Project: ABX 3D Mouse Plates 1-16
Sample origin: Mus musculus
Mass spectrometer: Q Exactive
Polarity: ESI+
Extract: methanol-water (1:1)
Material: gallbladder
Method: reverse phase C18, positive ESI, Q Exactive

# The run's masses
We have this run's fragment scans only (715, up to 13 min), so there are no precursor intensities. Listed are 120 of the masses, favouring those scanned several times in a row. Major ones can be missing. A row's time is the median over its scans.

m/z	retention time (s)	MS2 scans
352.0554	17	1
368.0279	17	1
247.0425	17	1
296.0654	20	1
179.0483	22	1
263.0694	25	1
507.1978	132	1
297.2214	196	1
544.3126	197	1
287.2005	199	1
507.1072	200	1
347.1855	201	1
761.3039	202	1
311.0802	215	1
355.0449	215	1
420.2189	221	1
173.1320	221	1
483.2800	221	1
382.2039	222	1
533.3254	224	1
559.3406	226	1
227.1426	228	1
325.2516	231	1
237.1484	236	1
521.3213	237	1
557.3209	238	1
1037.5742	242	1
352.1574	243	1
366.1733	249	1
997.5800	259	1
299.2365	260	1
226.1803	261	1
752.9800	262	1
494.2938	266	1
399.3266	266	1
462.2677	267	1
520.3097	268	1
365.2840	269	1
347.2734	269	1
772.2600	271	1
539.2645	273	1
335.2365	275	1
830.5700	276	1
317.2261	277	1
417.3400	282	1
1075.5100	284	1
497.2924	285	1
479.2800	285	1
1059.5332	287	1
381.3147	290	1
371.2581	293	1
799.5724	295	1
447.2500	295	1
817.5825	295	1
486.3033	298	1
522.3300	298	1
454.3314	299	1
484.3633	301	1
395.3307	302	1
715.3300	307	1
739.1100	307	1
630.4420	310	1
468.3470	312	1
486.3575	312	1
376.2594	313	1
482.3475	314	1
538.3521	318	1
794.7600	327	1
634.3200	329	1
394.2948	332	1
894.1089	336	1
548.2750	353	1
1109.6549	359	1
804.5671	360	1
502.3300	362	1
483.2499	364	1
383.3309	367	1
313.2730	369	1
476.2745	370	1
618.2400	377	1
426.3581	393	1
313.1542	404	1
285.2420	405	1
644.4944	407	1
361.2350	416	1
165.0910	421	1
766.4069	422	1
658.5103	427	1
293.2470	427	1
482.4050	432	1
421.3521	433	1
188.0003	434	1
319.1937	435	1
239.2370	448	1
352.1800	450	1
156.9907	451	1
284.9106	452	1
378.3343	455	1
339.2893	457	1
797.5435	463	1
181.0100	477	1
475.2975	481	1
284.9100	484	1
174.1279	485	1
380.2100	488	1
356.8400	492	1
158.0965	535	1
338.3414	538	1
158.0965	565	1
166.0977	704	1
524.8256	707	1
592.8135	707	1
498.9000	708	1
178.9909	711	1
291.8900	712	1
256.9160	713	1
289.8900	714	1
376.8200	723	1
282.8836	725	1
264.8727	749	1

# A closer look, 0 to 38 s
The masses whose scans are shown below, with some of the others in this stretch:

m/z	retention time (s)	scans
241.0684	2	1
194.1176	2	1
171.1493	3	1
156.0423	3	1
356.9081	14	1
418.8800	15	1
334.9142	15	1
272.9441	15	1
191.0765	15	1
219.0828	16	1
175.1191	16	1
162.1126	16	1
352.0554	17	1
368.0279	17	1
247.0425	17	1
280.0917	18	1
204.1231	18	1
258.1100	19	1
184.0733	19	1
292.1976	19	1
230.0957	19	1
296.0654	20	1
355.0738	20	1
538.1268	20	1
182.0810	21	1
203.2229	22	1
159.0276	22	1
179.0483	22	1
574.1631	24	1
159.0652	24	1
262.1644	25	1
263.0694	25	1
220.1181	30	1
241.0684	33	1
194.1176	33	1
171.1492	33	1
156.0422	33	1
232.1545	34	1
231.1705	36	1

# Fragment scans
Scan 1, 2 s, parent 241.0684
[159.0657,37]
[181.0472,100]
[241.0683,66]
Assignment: Tentatively triacetin, CC(=O)OCC(COC(C)=O)OC(C)=O (C9H14O6, [M+Na]+).
Chance of each structure for C9H14O6 [M+Na]+: triacetin, CC(=O)OCC(COC(C)=O)OC(C)=O (0.55); dimethyl 3-acetyloxypentanedioate, COC(=O)CC(CC(=O)OC)OC(C)=O (0.06); not listed (0.39)
Fragment ions: m/z 241.0683 C9H14NaO6+ (precursor); m/z 181.0472 C7H10NaO4+ (C2H4O2 lost); m/z 159.0657 C7H11O4+ (C2H3NaO2 lost)

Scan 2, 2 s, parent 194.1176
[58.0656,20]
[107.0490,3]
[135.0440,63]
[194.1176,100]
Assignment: Tentatively (4-carboxyphenyl)methyl-trimethylazanium, C[N+](C)(C)Cc1ccc(C(=O)O)cc1 (C11H16NO2, [M]+).
Chance of each structure for C11H16NO2 [M]+: (4-carboxyphenyl)methyl-trimethylazanium, C[N+](C)(C)Cc1ccc(C(=O)O)cc1 (0.58); (3-carboxyphenyl)methyl-trimethylazanium, C[N+](C)(C)Cc1cccc(C(=O)O)c1 (0.06); not listed (0.36)
Fragment ions: m/z 194.1176 C11H16NO2+ (precursor); m/z 135.0440 C8H7O2+ (C3H9N lost); m/z 107.0490 C7H7O+ (C4H9NO lost); m/z 58.0656 C3H8N+

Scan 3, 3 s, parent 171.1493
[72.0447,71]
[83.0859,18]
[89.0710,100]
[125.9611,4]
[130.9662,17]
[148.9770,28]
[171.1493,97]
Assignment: Ion C9H19N2O+, likely [M+H]+ of C9H18N2O; structure open.
Chance of each structure for C9H18N2O [M+H]+: 3-Cyclohexyl-1,1-dimethylurea, CN(C)C(=O)NC1CCCCC1 (0.28); not listed (0.72)
Fragment ions: m/z 171.1493 C9H19N2O+ (precursor); m/z 89.0710 C3H9N2O+ (C6H10 lost); m/z 83.0859 C6H11+ (C3H8N2O lost); m/z 72.0447 C3H6NO+ (C6H13N lost)

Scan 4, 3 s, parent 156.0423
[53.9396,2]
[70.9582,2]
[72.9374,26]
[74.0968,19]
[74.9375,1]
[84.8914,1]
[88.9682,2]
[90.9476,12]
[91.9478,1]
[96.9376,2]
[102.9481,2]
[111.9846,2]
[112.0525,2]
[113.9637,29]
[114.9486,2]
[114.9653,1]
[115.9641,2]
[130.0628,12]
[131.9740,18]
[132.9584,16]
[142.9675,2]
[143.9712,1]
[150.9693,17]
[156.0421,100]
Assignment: Likely inorganic or metal-containing ion. A better scan would help confirm this.

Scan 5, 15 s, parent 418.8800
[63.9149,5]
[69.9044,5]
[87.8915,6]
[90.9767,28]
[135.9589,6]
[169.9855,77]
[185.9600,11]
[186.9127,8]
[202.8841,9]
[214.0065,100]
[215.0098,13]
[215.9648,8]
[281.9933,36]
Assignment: Likely inorganic or metal-containing ion.

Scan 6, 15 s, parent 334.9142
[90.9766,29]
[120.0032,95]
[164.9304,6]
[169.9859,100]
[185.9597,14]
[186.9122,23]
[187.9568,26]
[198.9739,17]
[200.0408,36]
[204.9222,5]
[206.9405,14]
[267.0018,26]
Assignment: Likely inorganic or metal-containing ion.

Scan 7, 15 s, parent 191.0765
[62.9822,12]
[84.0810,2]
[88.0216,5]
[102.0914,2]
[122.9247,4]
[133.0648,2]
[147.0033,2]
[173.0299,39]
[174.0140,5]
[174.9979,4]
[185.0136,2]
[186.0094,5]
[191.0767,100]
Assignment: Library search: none. No confident formula.

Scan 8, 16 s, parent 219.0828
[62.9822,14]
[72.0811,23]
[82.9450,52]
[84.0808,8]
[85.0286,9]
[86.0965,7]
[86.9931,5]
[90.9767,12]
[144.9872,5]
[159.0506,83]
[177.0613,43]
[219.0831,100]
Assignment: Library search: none. No confident formula.

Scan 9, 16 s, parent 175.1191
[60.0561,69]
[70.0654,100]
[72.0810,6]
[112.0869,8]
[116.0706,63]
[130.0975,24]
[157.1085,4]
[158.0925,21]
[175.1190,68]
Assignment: Neutral formula C6H14N4O2 ([M+H]+); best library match Arginine, SMILES N=C(N)NCCCC(N)C(=O)O. Belongs to Organic acids and derivatives / Carboxylic acids and derivatives.
Fragment ions: m/z 175.1190 C6H15N4O2+ (precursor); m/z 158.0925 C6H12N3O2+ (NH3 lost); m/z 157.1085 C6H13N4O+ (H2O lost); m/z 130.0975 C5H12N3O+ (CH3NO lost); m/z 116.0706 C5H10NO2+ from *CCCC(N)C(=O)O; m/z 112.0869 C5H10N3+ (CH5NO2 lost); m/z 72.0810 C4H10N+; m/z 70.0654 C4H8N+

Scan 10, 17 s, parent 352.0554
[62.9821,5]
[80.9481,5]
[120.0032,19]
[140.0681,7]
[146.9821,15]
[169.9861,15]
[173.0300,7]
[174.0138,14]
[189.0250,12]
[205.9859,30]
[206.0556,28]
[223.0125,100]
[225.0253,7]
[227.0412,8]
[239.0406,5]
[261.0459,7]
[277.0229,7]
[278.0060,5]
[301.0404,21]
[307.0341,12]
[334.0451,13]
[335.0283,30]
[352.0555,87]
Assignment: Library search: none. No confident formula. Precursor loses NH3 to 335.0283, H2O to 334.0451, CH3NO to 307.0341, C5H7NO3 to 223.0125.

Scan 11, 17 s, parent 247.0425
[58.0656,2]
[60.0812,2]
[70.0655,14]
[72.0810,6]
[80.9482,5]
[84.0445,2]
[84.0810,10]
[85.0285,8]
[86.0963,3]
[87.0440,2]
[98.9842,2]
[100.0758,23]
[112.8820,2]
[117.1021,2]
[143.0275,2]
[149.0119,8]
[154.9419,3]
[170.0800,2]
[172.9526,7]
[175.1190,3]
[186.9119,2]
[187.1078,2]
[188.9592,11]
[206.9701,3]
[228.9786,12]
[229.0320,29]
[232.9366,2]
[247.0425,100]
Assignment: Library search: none. Formula candidates: C5H15N2O5S2+ 0.14. Precursor loses H2O to 229.0320. Fragments with one fitting formula: 87.0440 C4H7O2+, 85.0285 C4H5O2+, 84.0445 C4H6NO+. Commonly read as 85.0285 (the acylcarnitine marker), though other structures fit.

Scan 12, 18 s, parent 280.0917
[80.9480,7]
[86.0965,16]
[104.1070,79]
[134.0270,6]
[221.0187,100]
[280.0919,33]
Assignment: Glycero-3-phosphocholine, C[N+](C)(C)CCOP(=O)([O-])OCC(O)CO; C8H20NO6P, [M+Na]+. No standard was run. Likely class: Glycerophospholipids.
Chance of each structure for C8H20NO6P [M+Na]+: Glycero-3-phosphocholine, C[N+](C)(C)CCOP(=O)([O-])OCC(O)CO (0.97); not listed (0.03)
Fragment ions: m/z 280.0919 C8H20NNaO6P+ (precursor); m/z 221.0187 C5H11NaO6P+ from *CCOP(=O)([O-])OCC(O)CO; m/z 104.1070 C5H14NO+ choline; m/z 86.0965 C5H12N+

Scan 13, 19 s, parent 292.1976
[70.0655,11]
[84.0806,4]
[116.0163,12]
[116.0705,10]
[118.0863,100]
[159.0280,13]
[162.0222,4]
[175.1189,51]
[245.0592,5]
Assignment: Ion formula probably C11H26N5O4+. Another ion of the same compound would help confirm this.
Fragment ions: m/z 175.1189 C6H15N4O2+; m/z 159.0280 C4H5N3O4+•; m/z 118.0863 C5H12NO2+; m/z 116.0705 C5H10NO2+; m/z 84.0806 C5H10N+; m/z 70.0655 C4H8N+

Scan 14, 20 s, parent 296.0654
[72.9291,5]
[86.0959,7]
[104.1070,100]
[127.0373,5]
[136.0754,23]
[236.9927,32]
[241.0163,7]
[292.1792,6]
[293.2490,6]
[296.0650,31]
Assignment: Comes out with scan 12, and the two masses fit one molecule, C8H20NO6P, as [M+Na]+ there and [M+K]+ here. Likely Glycero-3-phosphocholine, C[N+](C)(C)CCOP(=O)([O-])OCC(O)CO (C8H20NO6P, [M+K]+). Likely class: Glycerophospholipids.
Chance of each structure for C8H20NO6P [M+K]+: Glycero-3-phosphocholine, C[N+](C)(C)CCOP(=O)([O-])OCC(O)CO (0.84); not listed (0.16)
Fragment ions: m/z 296.0650 C8H20KNO6P+ (precursor); m/z 236.9927 C5H11KO6P+ from *CCOP(=O)([O-])OCC(O)CO; m/z 136.0754 C8H10NO+; m/z 104.1070 C5H14NO+ choline; m/z 86.0959 C5H12N+

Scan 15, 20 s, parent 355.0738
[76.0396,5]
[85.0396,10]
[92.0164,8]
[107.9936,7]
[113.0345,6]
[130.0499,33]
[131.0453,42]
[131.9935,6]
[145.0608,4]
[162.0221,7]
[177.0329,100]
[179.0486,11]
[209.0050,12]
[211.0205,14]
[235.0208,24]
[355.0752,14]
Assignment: Likely Cys-Gly disulfide, NC(CSSCC(N)C(=O)NCC(=O)O)C(=O)NCC(=O)O or a close isomer (C10H18N4O6S2, [M+H]+). Likely class: Carboxylic acids and derivatives.
Fragment ions: m/z 355.0752 C10H19N4O6S2+ (precursor); m/z 235.0208 C7H11N2O3S2+; m/z 211.0205 C5H11N2O3S2+; m/z 209.0050 C5H9N2O3S2+; m/z 179.0486 C5H11N2O3S+; m/z 177.0329 C5H9N2O3S+; m/z 162.0221 C5H8NO3S+; m/z 145.0608 C5H9N2O3+; m/z 131.0453 C4H7N2O3+; m/z 130.0499 C5H8NO3+; m/z 113.0345 C4H5N2O2+; m/z 92.0164 C2H6NOS+; m/z 85.0396 C3H5N2O+; m/z 76.0396 C2H6NO2+

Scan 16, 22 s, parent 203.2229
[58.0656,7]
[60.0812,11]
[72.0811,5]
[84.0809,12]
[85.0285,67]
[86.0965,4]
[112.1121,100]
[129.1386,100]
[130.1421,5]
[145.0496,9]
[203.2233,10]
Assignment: Spermine, NCCCNCCCCNCCCN; C10H26N4, [M+H]+. No standard was run. Some main peaks are unassigned, so the spectrum may be mixed.

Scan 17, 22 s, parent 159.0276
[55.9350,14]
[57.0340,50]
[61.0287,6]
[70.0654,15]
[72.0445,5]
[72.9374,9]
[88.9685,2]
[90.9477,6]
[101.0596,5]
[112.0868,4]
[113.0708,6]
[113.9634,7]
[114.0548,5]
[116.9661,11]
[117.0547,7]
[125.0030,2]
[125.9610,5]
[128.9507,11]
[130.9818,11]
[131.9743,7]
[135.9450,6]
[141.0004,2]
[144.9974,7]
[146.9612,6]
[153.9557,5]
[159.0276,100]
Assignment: Likely inorganic or metal-containing ion. A better scan would help confirm this.

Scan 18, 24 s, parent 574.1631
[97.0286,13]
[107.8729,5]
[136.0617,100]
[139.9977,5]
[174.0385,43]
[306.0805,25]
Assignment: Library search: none. No confident formula. Fragments with one fitting formula: 136.0617 C5H6N5+, 97.0286 C5H5O2+. Commonly read as 136.0617 (protonated adenine), though other structures fit.

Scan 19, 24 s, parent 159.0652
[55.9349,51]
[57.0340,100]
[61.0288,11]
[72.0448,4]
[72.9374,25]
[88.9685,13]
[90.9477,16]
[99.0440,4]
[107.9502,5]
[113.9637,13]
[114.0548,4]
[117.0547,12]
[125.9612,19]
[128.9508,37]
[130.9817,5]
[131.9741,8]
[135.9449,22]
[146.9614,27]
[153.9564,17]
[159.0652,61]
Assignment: Ion formula probably C7H11O4+.

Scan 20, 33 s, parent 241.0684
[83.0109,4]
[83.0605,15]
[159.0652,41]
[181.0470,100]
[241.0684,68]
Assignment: Tentatively triacetin, CC(=O)OCC(COC(C)=O)OC(C)=O (C9H14O6, [M+Na]+). Likely class: Glycerolipids.
Chance of each structure for C9H14O6 [M+Na]+: triacetin, CC(=O)OCC(COC(C)=O)OC(C)=O (0.69); not listed (0.31)
Fragment ions: m/z 241.0684 C9H14NaO6+ (precursor); m/z 181.0470 C7H10NaO4+ (C2H4O2 lost); m/z 159.0652 C7H11O4+ (C2H3NaO2 lost); m/z 83.0109 C2H4NaO2+

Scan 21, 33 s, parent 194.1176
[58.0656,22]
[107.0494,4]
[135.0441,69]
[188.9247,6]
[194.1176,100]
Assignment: Tentatively (4-carboxyphenyl)methyl-trimethylazanium, C[N+](C)(C)Cc1ccc(C(=O)O)cc1 (C11H16NO2, [M]+).
Chance of each structure for C11H16NO2 [M]+: (4-carboxyphenyl)methyl-trimethylazanium, C[N+](C)(C)Cc1ccc(C(=O)O)cc1 (0.58); (3-carboxyphenyl)methyl-trimethylazanium, C[N+](C)(C)Cc1cccc(C(=O)O)c1 (0.06); not listed (0.36)
Fragment ions: m/z 194.1176 C11H16NO2+ (precursor); m/z 135.0441 C8H7O2+ (C3H9N lost); m/z 107.0494 C7H7O+ (C4H9NO lost); m/z 58.0656 C3H8N+

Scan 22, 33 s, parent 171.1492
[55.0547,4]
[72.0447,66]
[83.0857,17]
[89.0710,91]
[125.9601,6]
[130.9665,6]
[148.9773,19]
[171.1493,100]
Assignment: Ion C9H19N2O+, likely [M+H]+ of C9H18N2O; structure open.
Chance of each structure for C9H18N2O [M+H]+: 3-Cyclohexyl-1,1-dimethylurea, CN(C)C(=O)NC1CCCCC1 (0.28); not listed (0.72)
Fragment ions: m/z 171.1493 C9H19N2O+ (precursor); m/z 89.0710 C3H9N2O+ (C6H10 lost); m/z 83.0857 C6H11+ (C3H8N2O lost); m/z 72.0447 C3H6NO+ (C6H13N lost); m/z 55.0547 C4H7+

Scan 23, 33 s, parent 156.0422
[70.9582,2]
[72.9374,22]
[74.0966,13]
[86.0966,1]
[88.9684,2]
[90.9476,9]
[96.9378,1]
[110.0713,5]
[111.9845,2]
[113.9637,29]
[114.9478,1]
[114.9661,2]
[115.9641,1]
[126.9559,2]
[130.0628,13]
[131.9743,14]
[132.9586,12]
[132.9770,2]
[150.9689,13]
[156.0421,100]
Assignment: Likely inorganic or metal-containing ion. A better scan would help confirm this.

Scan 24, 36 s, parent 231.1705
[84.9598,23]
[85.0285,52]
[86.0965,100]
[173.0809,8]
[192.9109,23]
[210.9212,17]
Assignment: Ion formula probably C11H23N2O3+. Likely class: Carboxylic acids and derivatives.
Chance of each structure for C11H22N2O3 [M+H]+: Leucylvaline, CC(C)CC(N)C(=O)NC(C(=O)O)C(C)C (0.09); H-Ile-Val-OH, CCC(C)C(N)C(=O)NC(C(=O)O)C(C)C (0.09); not listed (0.82)
Fragment ions: m/z 86.0965 C5H12N+; m/z 85.0285 C4H5O2+

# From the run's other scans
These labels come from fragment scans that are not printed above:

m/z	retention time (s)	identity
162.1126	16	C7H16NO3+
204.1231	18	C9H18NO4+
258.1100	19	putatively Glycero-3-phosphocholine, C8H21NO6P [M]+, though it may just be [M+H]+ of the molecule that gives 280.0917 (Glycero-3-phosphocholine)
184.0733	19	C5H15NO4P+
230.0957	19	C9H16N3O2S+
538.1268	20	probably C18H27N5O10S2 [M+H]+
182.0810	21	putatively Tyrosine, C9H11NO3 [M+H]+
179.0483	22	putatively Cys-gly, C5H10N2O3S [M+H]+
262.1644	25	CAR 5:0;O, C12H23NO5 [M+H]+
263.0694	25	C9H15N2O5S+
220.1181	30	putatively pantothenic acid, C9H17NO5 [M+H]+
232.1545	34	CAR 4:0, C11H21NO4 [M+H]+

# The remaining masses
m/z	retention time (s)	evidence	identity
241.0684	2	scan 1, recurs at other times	tentatively triacetin, C9H14O6 [M+Na]+ (perhaps background, or a peak's tail)
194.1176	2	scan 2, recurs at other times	tentatively (4-carboxyphenyl)methyl-trimethylazanium, C11H16NO2 [M]+, usually a lab contaminant (perhaps background, or a peak's tail)
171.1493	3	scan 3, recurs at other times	probably C9H18N2O [M+H]+ (perhaps background, or a peak's tail)
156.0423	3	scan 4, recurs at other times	probably an inorganic or metal-containing ion (perhaps background, or a peak's tail)
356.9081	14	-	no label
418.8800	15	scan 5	probably an inorganic or metal-containing ion
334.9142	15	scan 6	probably an inorganic or metal-containing ion
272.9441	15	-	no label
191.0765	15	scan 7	no label
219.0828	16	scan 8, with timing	probably [M+2Na-H]+ of the molecule that gives 175.1191 (putatively Arginine)
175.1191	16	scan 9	putatively Arginine, C6H14N4O2 [M+H]+
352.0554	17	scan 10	no label
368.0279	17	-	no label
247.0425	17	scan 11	no label
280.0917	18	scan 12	Glycero-3-phosphocholine, C8H20NO6P [M+Na]+
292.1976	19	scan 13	tentatively C11H26N5O4+
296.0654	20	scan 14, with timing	probably [M+K]+ of the molecule that gives 280.0917 (Glycero-3-phosphocholine)
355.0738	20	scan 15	likely Cys-Gly disulfide or an isomer, C10H18N4O6S2 [M+H]+
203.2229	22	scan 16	likely Spermine, C10H26N4 [M+H]+ (the spectrum may be mixed)
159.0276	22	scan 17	probably an inorganic or metal-containing ion
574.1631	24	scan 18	no label
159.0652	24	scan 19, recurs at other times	tentatively C7H11O4+ (perhaps background, or a peak's tail)
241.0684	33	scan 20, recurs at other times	tentatively triacetin, C9H14O6 [M+Na]+ (perhaps background, or a peak's tail)
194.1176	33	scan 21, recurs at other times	tentatively (4-carboxyphenyl)methyl-trimethylazanium, C11H16NO2 [M]+, usually a lab contaminant (perhaps background, or a peak's tail)
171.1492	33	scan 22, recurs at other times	probably C9H18N2O [M+H]+ (perhaps background, or a peak's tail)
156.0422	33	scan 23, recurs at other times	probably an inorganic or metal-containing ion (perhaps background, or a peak's tail)
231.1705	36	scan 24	tentatively C11H23N2O3+

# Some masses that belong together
- At 16 s, 2 masses probably come from one molecule, putatively Arginine (C6H14N4O2): 175.1191 [M+H]+ and 219.0828 [M+2Na-H]+.
- At 18 s, 2 masses probably come from one molecule, Glycero-3-phosphocholine (C8H20NO6P): 280.0917 [M+Na]+ and 296.0654 [M+K]+.